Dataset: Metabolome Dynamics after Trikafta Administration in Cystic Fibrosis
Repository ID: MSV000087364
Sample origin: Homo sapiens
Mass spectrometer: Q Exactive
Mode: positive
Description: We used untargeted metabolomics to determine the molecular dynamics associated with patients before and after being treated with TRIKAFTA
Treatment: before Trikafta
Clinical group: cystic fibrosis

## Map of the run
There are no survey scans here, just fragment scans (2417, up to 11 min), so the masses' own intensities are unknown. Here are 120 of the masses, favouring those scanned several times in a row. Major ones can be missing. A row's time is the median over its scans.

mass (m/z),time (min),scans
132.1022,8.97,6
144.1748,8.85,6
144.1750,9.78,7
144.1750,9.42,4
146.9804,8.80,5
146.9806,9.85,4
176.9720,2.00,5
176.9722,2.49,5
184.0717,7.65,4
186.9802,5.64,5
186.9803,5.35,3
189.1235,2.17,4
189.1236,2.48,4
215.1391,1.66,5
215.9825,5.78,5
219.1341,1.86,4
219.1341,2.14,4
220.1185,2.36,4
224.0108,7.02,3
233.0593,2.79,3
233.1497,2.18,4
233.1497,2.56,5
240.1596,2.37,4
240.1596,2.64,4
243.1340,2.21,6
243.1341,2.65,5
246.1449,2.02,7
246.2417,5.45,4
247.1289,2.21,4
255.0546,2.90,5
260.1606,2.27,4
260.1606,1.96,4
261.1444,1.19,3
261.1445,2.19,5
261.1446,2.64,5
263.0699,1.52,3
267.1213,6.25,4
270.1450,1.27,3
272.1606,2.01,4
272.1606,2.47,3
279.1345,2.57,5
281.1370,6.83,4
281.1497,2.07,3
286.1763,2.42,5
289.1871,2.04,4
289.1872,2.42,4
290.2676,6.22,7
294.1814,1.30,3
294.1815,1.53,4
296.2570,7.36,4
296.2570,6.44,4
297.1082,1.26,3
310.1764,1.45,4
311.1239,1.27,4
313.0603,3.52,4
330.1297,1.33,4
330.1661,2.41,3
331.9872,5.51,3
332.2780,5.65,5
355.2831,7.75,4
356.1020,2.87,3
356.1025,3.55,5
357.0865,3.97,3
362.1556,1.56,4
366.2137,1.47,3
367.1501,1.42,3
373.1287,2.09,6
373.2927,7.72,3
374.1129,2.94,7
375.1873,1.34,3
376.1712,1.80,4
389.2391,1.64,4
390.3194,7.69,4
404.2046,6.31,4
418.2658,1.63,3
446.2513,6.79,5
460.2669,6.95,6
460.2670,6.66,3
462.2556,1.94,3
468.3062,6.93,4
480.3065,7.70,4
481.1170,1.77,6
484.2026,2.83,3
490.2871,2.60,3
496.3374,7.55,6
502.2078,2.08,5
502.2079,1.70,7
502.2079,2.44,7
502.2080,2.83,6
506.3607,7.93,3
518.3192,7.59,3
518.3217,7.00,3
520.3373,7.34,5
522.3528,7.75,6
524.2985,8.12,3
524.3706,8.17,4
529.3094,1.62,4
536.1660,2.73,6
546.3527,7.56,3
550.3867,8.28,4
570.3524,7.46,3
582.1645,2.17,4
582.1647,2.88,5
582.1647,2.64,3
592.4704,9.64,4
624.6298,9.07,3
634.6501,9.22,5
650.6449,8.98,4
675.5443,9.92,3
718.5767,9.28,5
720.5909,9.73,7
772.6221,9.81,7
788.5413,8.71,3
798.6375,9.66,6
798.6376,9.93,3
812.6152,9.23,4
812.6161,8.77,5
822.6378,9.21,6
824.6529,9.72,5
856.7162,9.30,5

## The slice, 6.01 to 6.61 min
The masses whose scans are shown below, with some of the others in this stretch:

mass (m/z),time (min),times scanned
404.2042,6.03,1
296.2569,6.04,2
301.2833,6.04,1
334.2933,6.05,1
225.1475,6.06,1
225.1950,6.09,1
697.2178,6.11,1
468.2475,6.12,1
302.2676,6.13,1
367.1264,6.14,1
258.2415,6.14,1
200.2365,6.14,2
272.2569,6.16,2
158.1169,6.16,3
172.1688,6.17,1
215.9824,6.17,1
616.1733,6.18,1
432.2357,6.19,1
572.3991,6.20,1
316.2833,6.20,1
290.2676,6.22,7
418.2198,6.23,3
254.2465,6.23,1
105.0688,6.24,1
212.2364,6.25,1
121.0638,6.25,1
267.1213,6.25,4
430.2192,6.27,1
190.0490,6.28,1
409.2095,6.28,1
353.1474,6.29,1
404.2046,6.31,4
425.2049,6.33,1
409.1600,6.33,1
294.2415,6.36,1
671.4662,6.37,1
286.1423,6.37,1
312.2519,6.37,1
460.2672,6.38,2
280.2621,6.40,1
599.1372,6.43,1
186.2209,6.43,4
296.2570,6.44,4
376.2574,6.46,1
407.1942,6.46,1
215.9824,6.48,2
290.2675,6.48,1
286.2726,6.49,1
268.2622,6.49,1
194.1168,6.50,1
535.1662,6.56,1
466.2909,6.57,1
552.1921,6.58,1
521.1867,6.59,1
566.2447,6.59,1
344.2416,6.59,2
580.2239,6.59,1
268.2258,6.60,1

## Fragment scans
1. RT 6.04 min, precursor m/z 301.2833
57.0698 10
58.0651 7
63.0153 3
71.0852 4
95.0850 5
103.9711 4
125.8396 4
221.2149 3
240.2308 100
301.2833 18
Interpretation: Likely lauramidopropyl dimethylamine oxide, CCCCCCCCCCCC(=O)NCCC[N+](C)(C)[O-] or a close isomer (C17H36N2O2, [M+H]+). (p = 0.76). Likely class: Fatty Acyls.
Annotated peaks:
57.0698: C4H9+
58.0651: C3H8N+
71.0852: C5H11+
95.0850: C7H11+
240.2308: C15H30NO+ (C2H7NO lost)
301.2833: precursor

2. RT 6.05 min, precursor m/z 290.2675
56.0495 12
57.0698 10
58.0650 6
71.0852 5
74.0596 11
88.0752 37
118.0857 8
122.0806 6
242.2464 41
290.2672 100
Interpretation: [M+H]+ of C16H35NO3; a weak lead is N,N-bis(2-hydroxyethyl)dodecan-1-amine oxide, CCCCCCCCCCCC[N+]([O-])(CCO)CCO or something close to it. (p = 0.56).
Annotated peaks:
56.0495: C3H6N+
57.0698: C4H9+
58.0650: C3H8N+
71.0852: C5H11+
74.0596: C3H8NO+
88.0752: C4H10NO+
118.0857: C5H12NO2+
122.0806: C4H12NO3+
242.2464: C15H32NO+ (CH4O2 lost)
290.2672: precursor

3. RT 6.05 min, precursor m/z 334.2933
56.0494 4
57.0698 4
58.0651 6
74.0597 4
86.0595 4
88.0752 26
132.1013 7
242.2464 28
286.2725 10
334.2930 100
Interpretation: Ion formula C18H40NO4+; adduct and structure open. (p = 0.97). Likely class: Organonitrogen compounds.
Annotated peaks:
56.0494: C3H6N+
57.0698: C4H9+
58.0651: C3H8N+
74.0597: C3H8NO+
86.0595: C4H8NO+
88.0752: C4H10NO+
132.1013: C6H14NO2+
242.2464: C15H32NO+ (C3H8O3 lost)
286.2725: C17H36NO2+ (CH4O2 lost)
334.2930: precursor

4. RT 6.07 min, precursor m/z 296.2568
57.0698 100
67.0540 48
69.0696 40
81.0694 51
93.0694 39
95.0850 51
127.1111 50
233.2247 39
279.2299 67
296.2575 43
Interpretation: Ion formula C18H34NO2+; adduct and structure open. (p = 1.00).
Annotated peaks:
57.0698: C4H9+
67.0540: C5H7+
69.0696: C5H9+
81.0694: C6H9+
93.0694: C7H9+
95.0850: C7H11+
127.1111: C8H15O+
233.2247: C17H29+ (CH5NO2 lost)
279.2299: C18H31O2+ (NH3 lost)
296.2575: precursor

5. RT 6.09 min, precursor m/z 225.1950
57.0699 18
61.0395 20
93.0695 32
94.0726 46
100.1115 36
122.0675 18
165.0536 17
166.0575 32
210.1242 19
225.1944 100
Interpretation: Ion formula C13H25N2O+; adduct and structure open. (p = 0.94). Likely class: Organic carbonic acids and derivatives.
Annotated peaks:
57.0699: C4H9+
93.0695: C7H9+
100.1115: C6H14N+
225.1944: precursor

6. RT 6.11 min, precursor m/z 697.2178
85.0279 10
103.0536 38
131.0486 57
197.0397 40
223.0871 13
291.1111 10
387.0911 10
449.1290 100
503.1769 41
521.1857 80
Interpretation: Likely formula C32H35F3N2O12 ([M+H]+, ion C32H36F3N2O12+). (p = 0.93). Likely class: Indoles and derivatives.
Annotated peaks:
85.0279: C4H5O2+
103.0536: C8H7+
131.0486: C9H7O+
Candidates for C32H35F3N2O12 [M+H]+, with the chance of each:
CC(C)(CO)c1cc2cc(NC(=O)C3(c4ccc5c(c4)OC(F)(F)O5)CC3)c(F)cc2n1CC(O)COC1OC(C(=O)O)C(O)C(O)C1O (in silico) 0.07
CC(C)(COC1OC(C(=O)O)C(O)C(O)C1O)c1cc2cc(NC(=O)C3(c4ccc5c(c4)OC(F)(F)O5)CC3)c(F)cc2n1CC(O)CO (in silico) 0.07
other 0.86

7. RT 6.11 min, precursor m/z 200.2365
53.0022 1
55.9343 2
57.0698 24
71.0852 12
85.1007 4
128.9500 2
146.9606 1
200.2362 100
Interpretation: Ion formula C13H30N+; adduct and structure open. (p = 1.00). Likely class: Organonitrogen compounds.
Annotated peaks:
57.0698: C4H9+
71.0852: C5H11+
85.1007: C6H13+
200.2362: precursor

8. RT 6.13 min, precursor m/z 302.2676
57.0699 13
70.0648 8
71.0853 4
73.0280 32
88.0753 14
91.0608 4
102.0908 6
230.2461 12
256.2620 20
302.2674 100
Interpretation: Ion formula C17H36NO3+; adduct and structure open. This scan alone may not settle the call. (p = 0.93).
Annotated peaks:
57.0699: C4H9+
70.0648: C4H8N+
71.0853: C5H11+
73.0280: C3H5O2+
88.0753: C4H10NO+
102.0908: C5H12NO+
230.2461: C14H32NO+ (C3H4O2 lost)
256.2620: C16H34NO+ (CH2O2 lost)
302.2674: precursor

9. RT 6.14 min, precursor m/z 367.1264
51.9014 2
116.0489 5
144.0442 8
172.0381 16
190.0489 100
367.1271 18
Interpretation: Best ion formula, uncertain: C20H19N2O5+. (p = 0.63).
Annotated peaks:
116.0489: C8H6N+
144.0442: C9H6NO+
172.0381: C10H6NO2+
190.0489: C10H8NO3+
367.1271: precursor

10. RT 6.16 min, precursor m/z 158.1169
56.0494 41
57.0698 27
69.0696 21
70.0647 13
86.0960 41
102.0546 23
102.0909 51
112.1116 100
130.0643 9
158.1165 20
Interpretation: Likely formula C8H15NO2 ([M+H]+, ion C8H16NO2+). (p = 0.92).
Annotated peaks:
56.0494: C3H6N+
57.0698: C4H9+
69.0696: C5H9+ (C3H7NO2 lost)
70.0647: C4H8N+ (C4H8O2 lost)
86.0960: C5H12N+ (C3H4O2 lost)
102.0546: C4H8NO2+ (C4H8 lost)
102.0909: C5H12NO+ (C3H4O lost)
112.1116: C7H14N+ (CH2O2 lost)
158.1165: precursor

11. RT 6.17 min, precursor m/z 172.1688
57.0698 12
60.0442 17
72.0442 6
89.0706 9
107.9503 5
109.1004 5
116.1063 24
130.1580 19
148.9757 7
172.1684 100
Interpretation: Likely formula C10H21NO ([M+H]+, ion C10H22NO+). (p = 0.96). Likely class: Carboxylic acids and derivatives.
Annotated peaks:
57.0698: C4H9+
60.0442: C2H6NO+
72.0442: C3H6NO+
109.1004: C8H13+
116.1063: C6H14NO+ (C4H8 lost)
130.1580: C8H20N+ (C2H2O lost)
172.1684: precursor
Candidates for C10H21NO [M+H]+, with the chance of each:
N,N-Dibutylacetamide, CCCCN(CCCC)C(C)=O 0.50
other 0.50

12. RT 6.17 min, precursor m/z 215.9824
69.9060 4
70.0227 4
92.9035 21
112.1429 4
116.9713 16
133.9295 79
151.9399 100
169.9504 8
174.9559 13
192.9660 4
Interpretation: Likely inorganic or metal-containing ion. (p = 0.80)

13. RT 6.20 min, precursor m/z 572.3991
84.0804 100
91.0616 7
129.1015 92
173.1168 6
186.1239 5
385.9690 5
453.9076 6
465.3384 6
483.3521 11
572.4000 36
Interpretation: Likely formula C28H53N5O7 ([M+H]+, ion C28H54N5O7+). (p = 0.97). Likely class: Polypeptides.
Annotated peaks:
84.0804: C5H10N+
129.1015: C6H13N2O+
173.1168: C9H17O3+
186.1239: C8H16N3O2+
483.3521: C25H47N4O5+ (C3H7NO2 lost)
572.4000: precursor

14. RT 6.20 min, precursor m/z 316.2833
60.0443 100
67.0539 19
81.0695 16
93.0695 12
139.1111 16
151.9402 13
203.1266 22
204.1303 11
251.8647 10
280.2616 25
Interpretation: Ion formula C18H38NO3+; adduct and structure open. (p = 1.00).
Annotated peaks:
60.0443: C2H6NO+
67.0539: C5H7+
81.0695: C6H9+
93.0695: C7H9+
139.1111: C9H15O+
280.2616: C18H34NO+ (2 H2O lost)
Candidates for C18H37NO3 [M+H]+, with the chance of each:
Prosopine, CC(O)CCCCCCCCCCC1CCC(O)C(CO)N1 0.11
other 0.89

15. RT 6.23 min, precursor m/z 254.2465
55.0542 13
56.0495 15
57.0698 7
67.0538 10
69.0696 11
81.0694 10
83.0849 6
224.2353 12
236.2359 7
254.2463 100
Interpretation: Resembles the [M+H-H2O]+ spectrum of SPB 18:1;O2 (m/z 282.2791); the precursor differs by -C2H4. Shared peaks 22, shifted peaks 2. Ion formula C16H32NO+. Treat the relationship as a lead only.
Annotated peaks:
55.0542: C4H7+
56.0495: C3H6N+
57.0698: C4H9+
67.0538: C5H7+
69.0696: C5H9+
81.0694: C6H9+
83.0849: C6H11+
224.2353: C15H30N+ (CH2O lost)
236.2359: C16H30N+ (H2O lost)
254.2463: precursor

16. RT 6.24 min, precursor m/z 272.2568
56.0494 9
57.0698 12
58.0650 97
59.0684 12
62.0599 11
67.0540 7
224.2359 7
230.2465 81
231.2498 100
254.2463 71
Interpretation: Ion formula C16H34NO2+; adduct and structure open. (p = 0.96).
Annotated peaks:
56.0494: C3H6N+
57.0698: C4H9+
58.0650: C3H8N+
62.0599: C2H8NO+
67.0540: C5H7+
224.2359: C15H30N+ (CH4O2 lost)
230.2465: C14H32NO+ (C2H2O lost)
254.2463: C16H32NO+ (H2O lost)
Candidates for C16H33NO2 [M+H]+, with the chance of each:
N-dodecyl-N-(2-hydroxyethyl)acetamide, CCCCCCCCCCCCN(CCO)C(C)=O 0.33
2-(Dodecyldimethylammonio)acetate, CCCCCCCCCCCC[N+](C)(C)CC(=O)[O-] 0.07
other 0.60

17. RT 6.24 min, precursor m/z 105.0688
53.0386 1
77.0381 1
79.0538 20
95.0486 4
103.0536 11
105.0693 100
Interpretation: Ion formula C8H9+; adduct and structure open. (p = 0.92).
Annotated peaks:
53.0386: C4H5+ (C4H4 lost)
77.0381: C6H5+ (C2H4 lost)
79.0538: C6H7+ (C2H2 lost)
105.0693: precursor

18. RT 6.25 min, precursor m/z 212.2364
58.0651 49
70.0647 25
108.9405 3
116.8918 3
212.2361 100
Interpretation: Ion formula C14H30N+; adduct and structure open. (p = 0.98).
Annotated peaks:
58.0651: C3H8N+
70.0647: C4H8N+
212.2361: precursor

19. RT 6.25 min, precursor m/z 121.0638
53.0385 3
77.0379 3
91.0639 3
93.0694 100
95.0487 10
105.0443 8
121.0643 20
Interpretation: Ion formula C8H9O+; adduct and structure open. (p = 1.00).
Annotated peaks:
93.0694: C7H9+ (CO lost)
95.0487: C6H7O+ (C2H2 lost)
121.0643: precursor

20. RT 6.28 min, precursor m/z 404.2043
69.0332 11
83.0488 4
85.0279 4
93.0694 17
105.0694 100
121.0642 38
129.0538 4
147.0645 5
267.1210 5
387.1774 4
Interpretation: Likely formula C22H26O6 ([M+NH4]+, ion C22H30NO6+). (p = 0.97).
Annotated peaks:
69.0332: C4H5O+
83.0488: C5H7O+
85.0279: C4H5O2+
93.0694: C7H9+
105.0694: C8H9+
121.0642: C8H9O+
129.0538: C6H9O3+
147.0645: C6H11O4+
267.1210: C14H19O5+
Candidates for C22H26O6 [M+NH4]+, with the chance of each:
Cc1ccc(C2OC3COC(c4ccc(C)cc4)OC3C(C(O)CO)O2)cc1 0.47
Cc1ccc(C2OCC(C(O)C(O)C3COC(c4ccc(C)cc4)O3)O2)cc1 0.09
Cc1ccccc1C1OC2COC(c3ccccc3C)OC2C(C(O)CO)O1 0.04
Cc1ccc(C2OCC(C3OC(c4ccc(C)cc4)OC3C(O)CO)O2)cc1 0.03
other 0.37

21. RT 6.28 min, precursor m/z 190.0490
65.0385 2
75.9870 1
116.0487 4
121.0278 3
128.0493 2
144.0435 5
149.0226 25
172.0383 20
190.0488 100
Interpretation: Ion formula C10H8NO3+; adduct and structure open. (p = 1.00).
Annotated peaks:
65.0385: C5H5+
116.0487: C8H6N+ (C2H2O3 lost)
121.0278: C7H5O2+ (C3H3NO lost)
128.0493: C9H6N+ (CH2O3 lost)
144.0435: C9H6NO+ (CH2O2 lost)
149.0226: C8H5O3+ (C2H3N lost)
172.0383: C10H6NO2+ (H2O lost)
190.0488: precursor

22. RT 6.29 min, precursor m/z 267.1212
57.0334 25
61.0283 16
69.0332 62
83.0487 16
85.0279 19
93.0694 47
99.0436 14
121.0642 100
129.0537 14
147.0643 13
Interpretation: Ion formula C14H19O5+; adduct and structure open. (p = 1.00).
Annotated peaks:
57.0334: C3H5O+
61.0283: C2H5O2+
69.0332: C4H5O+
83.0487: C5H7O+
85.0279: C4H5O2+
93.0694: C7H9+
99.0436: C5H7O2+
121.0642: C8H9O+
129.0537: C6H9O3+
147.0643: C6H11O4+
Candidates for C14H20O6 [M+H-H2O]+, with the chance of each:
Cc1ccc(C2OC(CO)C(O)C(C(O)CO)O2)cc1 0.06
Cc1ccc(C2OCC(O)C(C(O)C(O)CO)O2)cc1 0.06
other 0.88

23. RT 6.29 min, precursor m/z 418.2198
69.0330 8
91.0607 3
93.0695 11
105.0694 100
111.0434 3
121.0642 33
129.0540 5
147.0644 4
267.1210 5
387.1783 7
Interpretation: Level 3: related to the [M+NH4]+ ion of Eplerenone, COC(=O)C1C=C2CC(=O)CCC2(C)C23OC2CC2(C)C(CCC24CCC(=O)O4)C13, with -CH2 (-14.0157 Da). (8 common, 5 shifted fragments) Likely C23H28O6, observed as [M+NH4]+. Probably one CH2 fewer (demethylated form or lower homolog); the site is not known.
Annotated peaks:
69.0330: C4H5O+
93.0695: C7H9+
105.0694: C8H9+
111.0434: C6H7O2+
121.0642: C8H9O+
129.0540: C6H9O3+
147.0644: C6H11O4+
267.1210: C14H19O5+

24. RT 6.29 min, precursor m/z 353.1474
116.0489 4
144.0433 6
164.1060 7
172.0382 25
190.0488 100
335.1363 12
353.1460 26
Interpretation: Best ion formula, uncertain: C20H21N2O4+. (p = 0.53). Likely class: Benzene and substituted derivatives.
Annotated peaks:
144.0433: C9H6NO+
164.1060: C10H14NO+
172.0382: C10H6NO2+
190.0488: C10H8NO3+
335.1363: C20H19N2O3+ (H2O lost)
353.1460: precursor

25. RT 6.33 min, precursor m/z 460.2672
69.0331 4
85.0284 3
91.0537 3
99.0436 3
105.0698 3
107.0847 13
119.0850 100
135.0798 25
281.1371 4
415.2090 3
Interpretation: Best ion formula, uncertain: C26H38NO6+. This scan alone may not settle the call. (p = 0.70).
Annotated peaks:
69.0331: C4H5O+
107.0847: C8H11+
119.0850: C9H11+
135.0798: C9H11O+
281.1371: C15H21O5+

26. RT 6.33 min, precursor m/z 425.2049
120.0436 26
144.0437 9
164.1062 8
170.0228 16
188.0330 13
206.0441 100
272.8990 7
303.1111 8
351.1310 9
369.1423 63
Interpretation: Best ion formula, uncertain: C24H29N2O5+. (p = 0.76). Likely class: Benzene and substituted derivatives.
Annotated peaks:
120.0436: C7H6NO+
144.0437: C9H6NO+
164.1062: C10H14NO+
188.0330: C10H6NO3+
206.0441: C10H8NO4+
351.1310: C20H19N2O4+ (C4H10O lost)
369.1423: C20H21N2O5+ (C4H8 lost)

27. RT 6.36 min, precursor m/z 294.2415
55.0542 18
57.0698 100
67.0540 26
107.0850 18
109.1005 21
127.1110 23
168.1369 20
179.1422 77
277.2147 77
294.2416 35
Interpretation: Ion formula C18H32NO2+; adduct and structure open. (p = 0.99).
Annotated peaks:
55.0542: C4H7+
57.0698: C4H9+
67.0540: C5H7+
107.0850: C8H11+
109.1005: C8H13+
127.1110: C8H15O+
168.1369: C10H18NO+
179.1422: C12H19O+
277.2147: C18H29O2+ (NH3 lost)
294.2416: precursor

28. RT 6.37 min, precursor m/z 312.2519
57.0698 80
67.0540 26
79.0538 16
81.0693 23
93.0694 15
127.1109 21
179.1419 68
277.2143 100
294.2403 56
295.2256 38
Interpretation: Ion formula C18H34NO3+; adduct and structure open. (p = 1.00).
Annotated peaks:
57.0698: C4H9+
67.0540: C5H7+
79.0538: C6H7+
81.0693: C6H9+
93.0694: C7H9+
127.1109: C8H15O+
179.1419: C12H19O+
277.2143: C18H29O2+ (H2O + NH3 lost)
294.2403: C18H32NO2+ (H2O lost)
295.2256: C18H31O3+ (NH3 lost)

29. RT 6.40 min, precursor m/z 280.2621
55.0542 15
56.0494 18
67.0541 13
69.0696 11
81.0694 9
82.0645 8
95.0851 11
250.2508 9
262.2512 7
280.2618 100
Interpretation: Ion formula C18H34NO+; adduct and structure open. (p = 0.98).
Annotated peaks:
55.0542: C4H7+
56.0494: C3H6N+
67.0541: C5H7+
69.0696: C5H9+
81.0694: C6H9+
82.0645: C5H8N+
95.0851: C7H11+
250.2508: C17H32N+ (CH2O lost)
262.2512: C18H32N+ (H2O lost)
280.2618: precursor

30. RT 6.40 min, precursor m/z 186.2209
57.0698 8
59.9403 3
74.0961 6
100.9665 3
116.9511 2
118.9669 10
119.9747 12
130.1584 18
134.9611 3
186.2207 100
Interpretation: Ion formula C12H28N+; adduct and structure open.

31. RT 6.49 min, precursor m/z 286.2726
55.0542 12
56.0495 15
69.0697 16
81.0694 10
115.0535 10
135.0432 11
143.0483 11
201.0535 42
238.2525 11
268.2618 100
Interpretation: Likely formula C17H35NO2 ([M+H]+, ion C17H36NO2+). (p = 0.97).
Annotated peaks:
55.0542: C4H7+
56.0495: C3H6N+
69.0697: C5H9+
81.0694: C6H9+
238.2525: C16H32N+ (CH4O2 lost)
268.2618: C17H34NO+ (H2O lost)

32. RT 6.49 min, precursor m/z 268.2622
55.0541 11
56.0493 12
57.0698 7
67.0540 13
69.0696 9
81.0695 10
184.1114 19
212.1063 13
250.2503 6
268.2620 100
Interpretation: Comes out with scan 31, and together they fit one molecule, C17H35NO2, as [M+H]+ there and [M+H-H2O]+ here. The ion is then C17H34NO+.
Annotated peaks:
55.0541: C4H7+
56.0493: C3H6N+
57.0698: C4H9+
67.0540: C5H7+
69.0696: C5H9+
81.0695: C6H9+
268.2620: precursor

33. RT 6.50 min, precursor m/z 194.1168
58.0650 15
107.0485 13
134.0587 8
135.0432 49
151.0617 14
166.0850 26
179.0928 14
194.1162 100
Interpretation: Ion formula C11H16NO2+; adduct and structure open. (p = 1.00).
Annotated peaks:
58.0650: C3H8N+
107.0485: C7H7O+ (C4H9NO lost)
134.0587: C8H8NO+ (C3H8O lost)
135.0432: C8H7O2+ (C3H9N lost)
166.0850: C9H12NO2+ (C2H4 lost)
194.1162: precursor
Candidates, with the chance of each:
Ethyl 4-(dimethylamino)benzoate, CCOC(=O)c1ccc(N(C)C)cc1 as [M+H]+ 0.24
2-ethoxy-4-[1-hydroxy-2-(methylamino)ethyl]phenol, CCOc1cc(C(O)CNC)ccc1O as [M+H-H2O]+ 0.07
other 0.69

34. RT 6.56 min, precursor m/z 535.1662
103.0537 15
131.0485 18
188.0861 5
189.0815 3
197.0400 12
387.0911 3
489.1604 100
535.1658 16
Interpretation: Tentatively CC(C)(C(=O)O)c1cc2cc(NC(=O)C3(c4ccc5c(c4)OC(F)(F)O5)CC3)c(F)cc2n1CC(O)CO (C26H25F3N2O7, [M+H]+). (p = 0.70). Likely class: Indoles and derivatives.
Annotated peaks:
103.0537: C8H7+
131.0485: C9H7O+
188.0861: C12H11FN+
489.1604: C25H24F3N2O5+ (CH2O2 lost)
535.1658: precursor
Candidates for C26H25F3N2O7 [M+H]+, with the chance of each:
CC(C)(C(=O)O)c1cc2cc(NC(=O)C3(c4ccc5c(c4)OC(F)(F)O5)CC3)c(F)cc2n1CC(O)CO 0.70
other 0.30

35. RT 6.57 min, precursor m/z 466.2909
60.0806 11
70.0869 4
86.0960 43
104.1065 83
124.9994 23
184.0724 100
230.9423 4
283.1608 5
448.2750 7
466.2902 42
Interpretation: LPC 14:1, C22H44NO7P, [M+H]+; lysophosphatidylcholine by its class-specific fragments.
Annotated peaks:
60.0806: C3H10N+
86.0960: C5H12N+
104.1065: C5H14NO+
124.9994: C2H6O4P+
184.0724: C5H15NO4P+
466.2902: precursor

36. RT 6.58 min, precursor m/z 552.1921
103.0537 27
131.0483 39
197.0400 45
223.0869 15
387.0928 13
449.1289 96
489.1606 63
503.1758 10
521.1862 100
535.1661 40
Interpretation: Appears at about the same time as scan 34, and the two masses fit one molecule, C26H25F3N2O7, as [M+H]+ there and [M+NH4]+ here. That would make the ion C26H29F3N3O7+.
Annotated peaks:
103.0537: C8H7+
131.0483: C9H7O+
489.1606: C25H24F3N2O5+ (CH5NO2 lost)
535.1661: C26H26F3N2O7+ (NH3 lost)

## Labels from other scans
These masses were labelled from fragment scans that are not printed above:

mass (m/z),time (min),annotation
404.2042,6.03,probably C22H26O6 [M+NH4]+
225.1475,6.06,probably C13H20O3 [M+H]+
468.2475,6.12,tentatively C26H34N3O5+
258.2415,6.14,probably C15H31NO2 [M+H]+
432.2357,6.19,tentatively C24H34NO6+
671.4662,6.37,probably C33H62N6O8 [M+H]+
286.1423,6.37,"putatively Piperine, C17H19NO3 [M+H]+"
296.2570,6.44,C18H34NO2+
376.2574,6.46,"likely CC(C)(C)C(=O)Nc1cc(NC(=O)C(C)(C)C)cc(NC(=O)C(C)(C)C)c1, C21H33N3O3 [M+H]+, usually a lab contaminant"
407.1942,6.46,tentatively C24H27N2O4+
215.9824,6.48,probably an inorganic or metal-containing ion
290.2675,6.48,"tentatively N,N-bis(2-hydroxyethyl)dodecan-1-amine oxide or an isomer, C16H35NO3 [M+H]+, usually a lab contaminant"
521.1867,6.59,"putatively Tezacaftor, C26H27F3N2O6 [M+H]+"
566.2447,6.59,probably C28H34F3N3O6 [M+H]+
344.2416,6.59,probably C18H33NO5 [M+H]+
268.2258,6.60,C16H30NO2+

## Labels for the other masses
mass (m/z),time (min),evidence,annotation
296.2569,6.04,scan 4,C18H34NO2+
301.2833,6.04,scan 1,"likely lauramidopropyl dimethylamine oxide or an isomer, C17H36N2O2 [M+H]+, usually a lab contaminant"
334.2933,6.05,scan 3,C18H40NO4+
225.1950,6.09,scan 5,C13H25N2O+
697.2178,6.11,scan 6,probably C32H35F3N2O12 [M+H]+
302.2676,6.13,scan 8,probably C17H36NO3+
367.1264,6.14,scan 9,tentatively C20H19N2O5+
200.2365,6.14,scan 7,C13H30N+
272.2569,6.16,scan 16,C16H34NO2+
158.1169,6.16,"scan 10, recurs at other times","probably C8H15NO2 [M+H]+ (perhaps background, or a peak's tail)"
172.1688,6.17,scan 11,probably C10H21NO [M+H]+
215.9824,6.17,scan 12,probably an inorganic or metal-containing ion
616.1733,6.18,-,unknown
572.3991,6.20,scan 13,probably C28H53N5O7 [M+H]+
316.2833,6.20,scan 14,C18H38NO3+
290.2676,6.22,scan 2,"tentatively N,N-bis(2-hydroxyethyl)dodecan-1-amine oxide or an isomer, C16H35NO3 [M+H]+, usually a lab contaminant"
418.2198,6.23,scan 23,probably C23H28O6 [M+NH4]+
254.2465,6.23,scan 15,C16H32NO+
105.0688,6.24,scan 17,C8H9+
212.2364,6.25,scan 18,C14H30N+
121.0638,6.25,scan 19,C8H9O+
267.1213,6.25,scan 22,C14H19O5+
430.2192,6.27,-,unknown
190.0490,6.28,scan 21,C10H8NO3+
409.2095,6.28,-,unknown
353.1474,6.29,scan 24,tentatively C20H21N2O4+
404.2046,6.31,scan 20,probably C22H26O6 [M+NH4]+
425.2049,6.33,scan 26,tentatively C24H29N2O5+
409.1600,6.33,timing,probably [M+Na]+ of the molecule that gives 404.2046 (C22H26O6)
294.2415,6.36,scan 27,C18H32NO2+
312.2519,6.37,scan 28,C18H34NO3+
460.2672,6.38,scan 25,tentatively C26H38NO6+
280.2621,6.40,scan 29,C18H34NO+
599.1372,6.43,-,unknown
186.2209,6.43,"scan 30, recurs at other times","probably C12H28N+ (perhaps background, or a peak's tail)"
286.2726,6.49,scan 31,probably C17H35NO2 [M+H]+
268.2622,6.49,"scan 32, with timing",probably [M+H-H2O]+ of the molecule that gives 286.2726 (C17H35NO2)
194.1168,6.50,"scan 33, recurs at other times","C11H16NO2+ (perhaps background, or a peak's tail)"
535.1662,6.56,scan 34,"tentatively CC(C)(C(=O)O)c1cc2cc(NC(=O)C3(c4ccc5c(c4)OC(F)(F)O5)CC3)c(F)cc2n1CC(O)CO, C26H25F3N2O7 [M+H]+"
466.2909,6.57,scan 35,"LPC 14:1, C22H44NO7P [M+H]+"
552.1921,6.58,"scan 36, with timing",probably [M+NH4]+ of the molecule that gives 535.1662 (C26H25F3N2O7)
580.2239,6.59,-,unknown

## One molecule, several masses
- At 6.31 min, 2 masses probably come from one molecule, C22H26O6: 404.2046 [M+NH4]+ and 409.1600 [M+Na]+.
- At 6.49 min, 2 masses probably come from one molecule, C17H35NO2: 286.2726 [M+H]+ and 268.2622 [M+H-H2O]+.
- At 6.56 min, 2 masses probably come from one molecule, tentatively CC(C)(C(=O)O)c1cc2cc(NC(=O)C3(c4ccc5c(c4)OC(F)(F)O5)CC3)c(F)cc2n1CC(O)CO (C26H25F3N2O7): 535.1662 [M+H]+ and 552.1921 [M+NH4]+.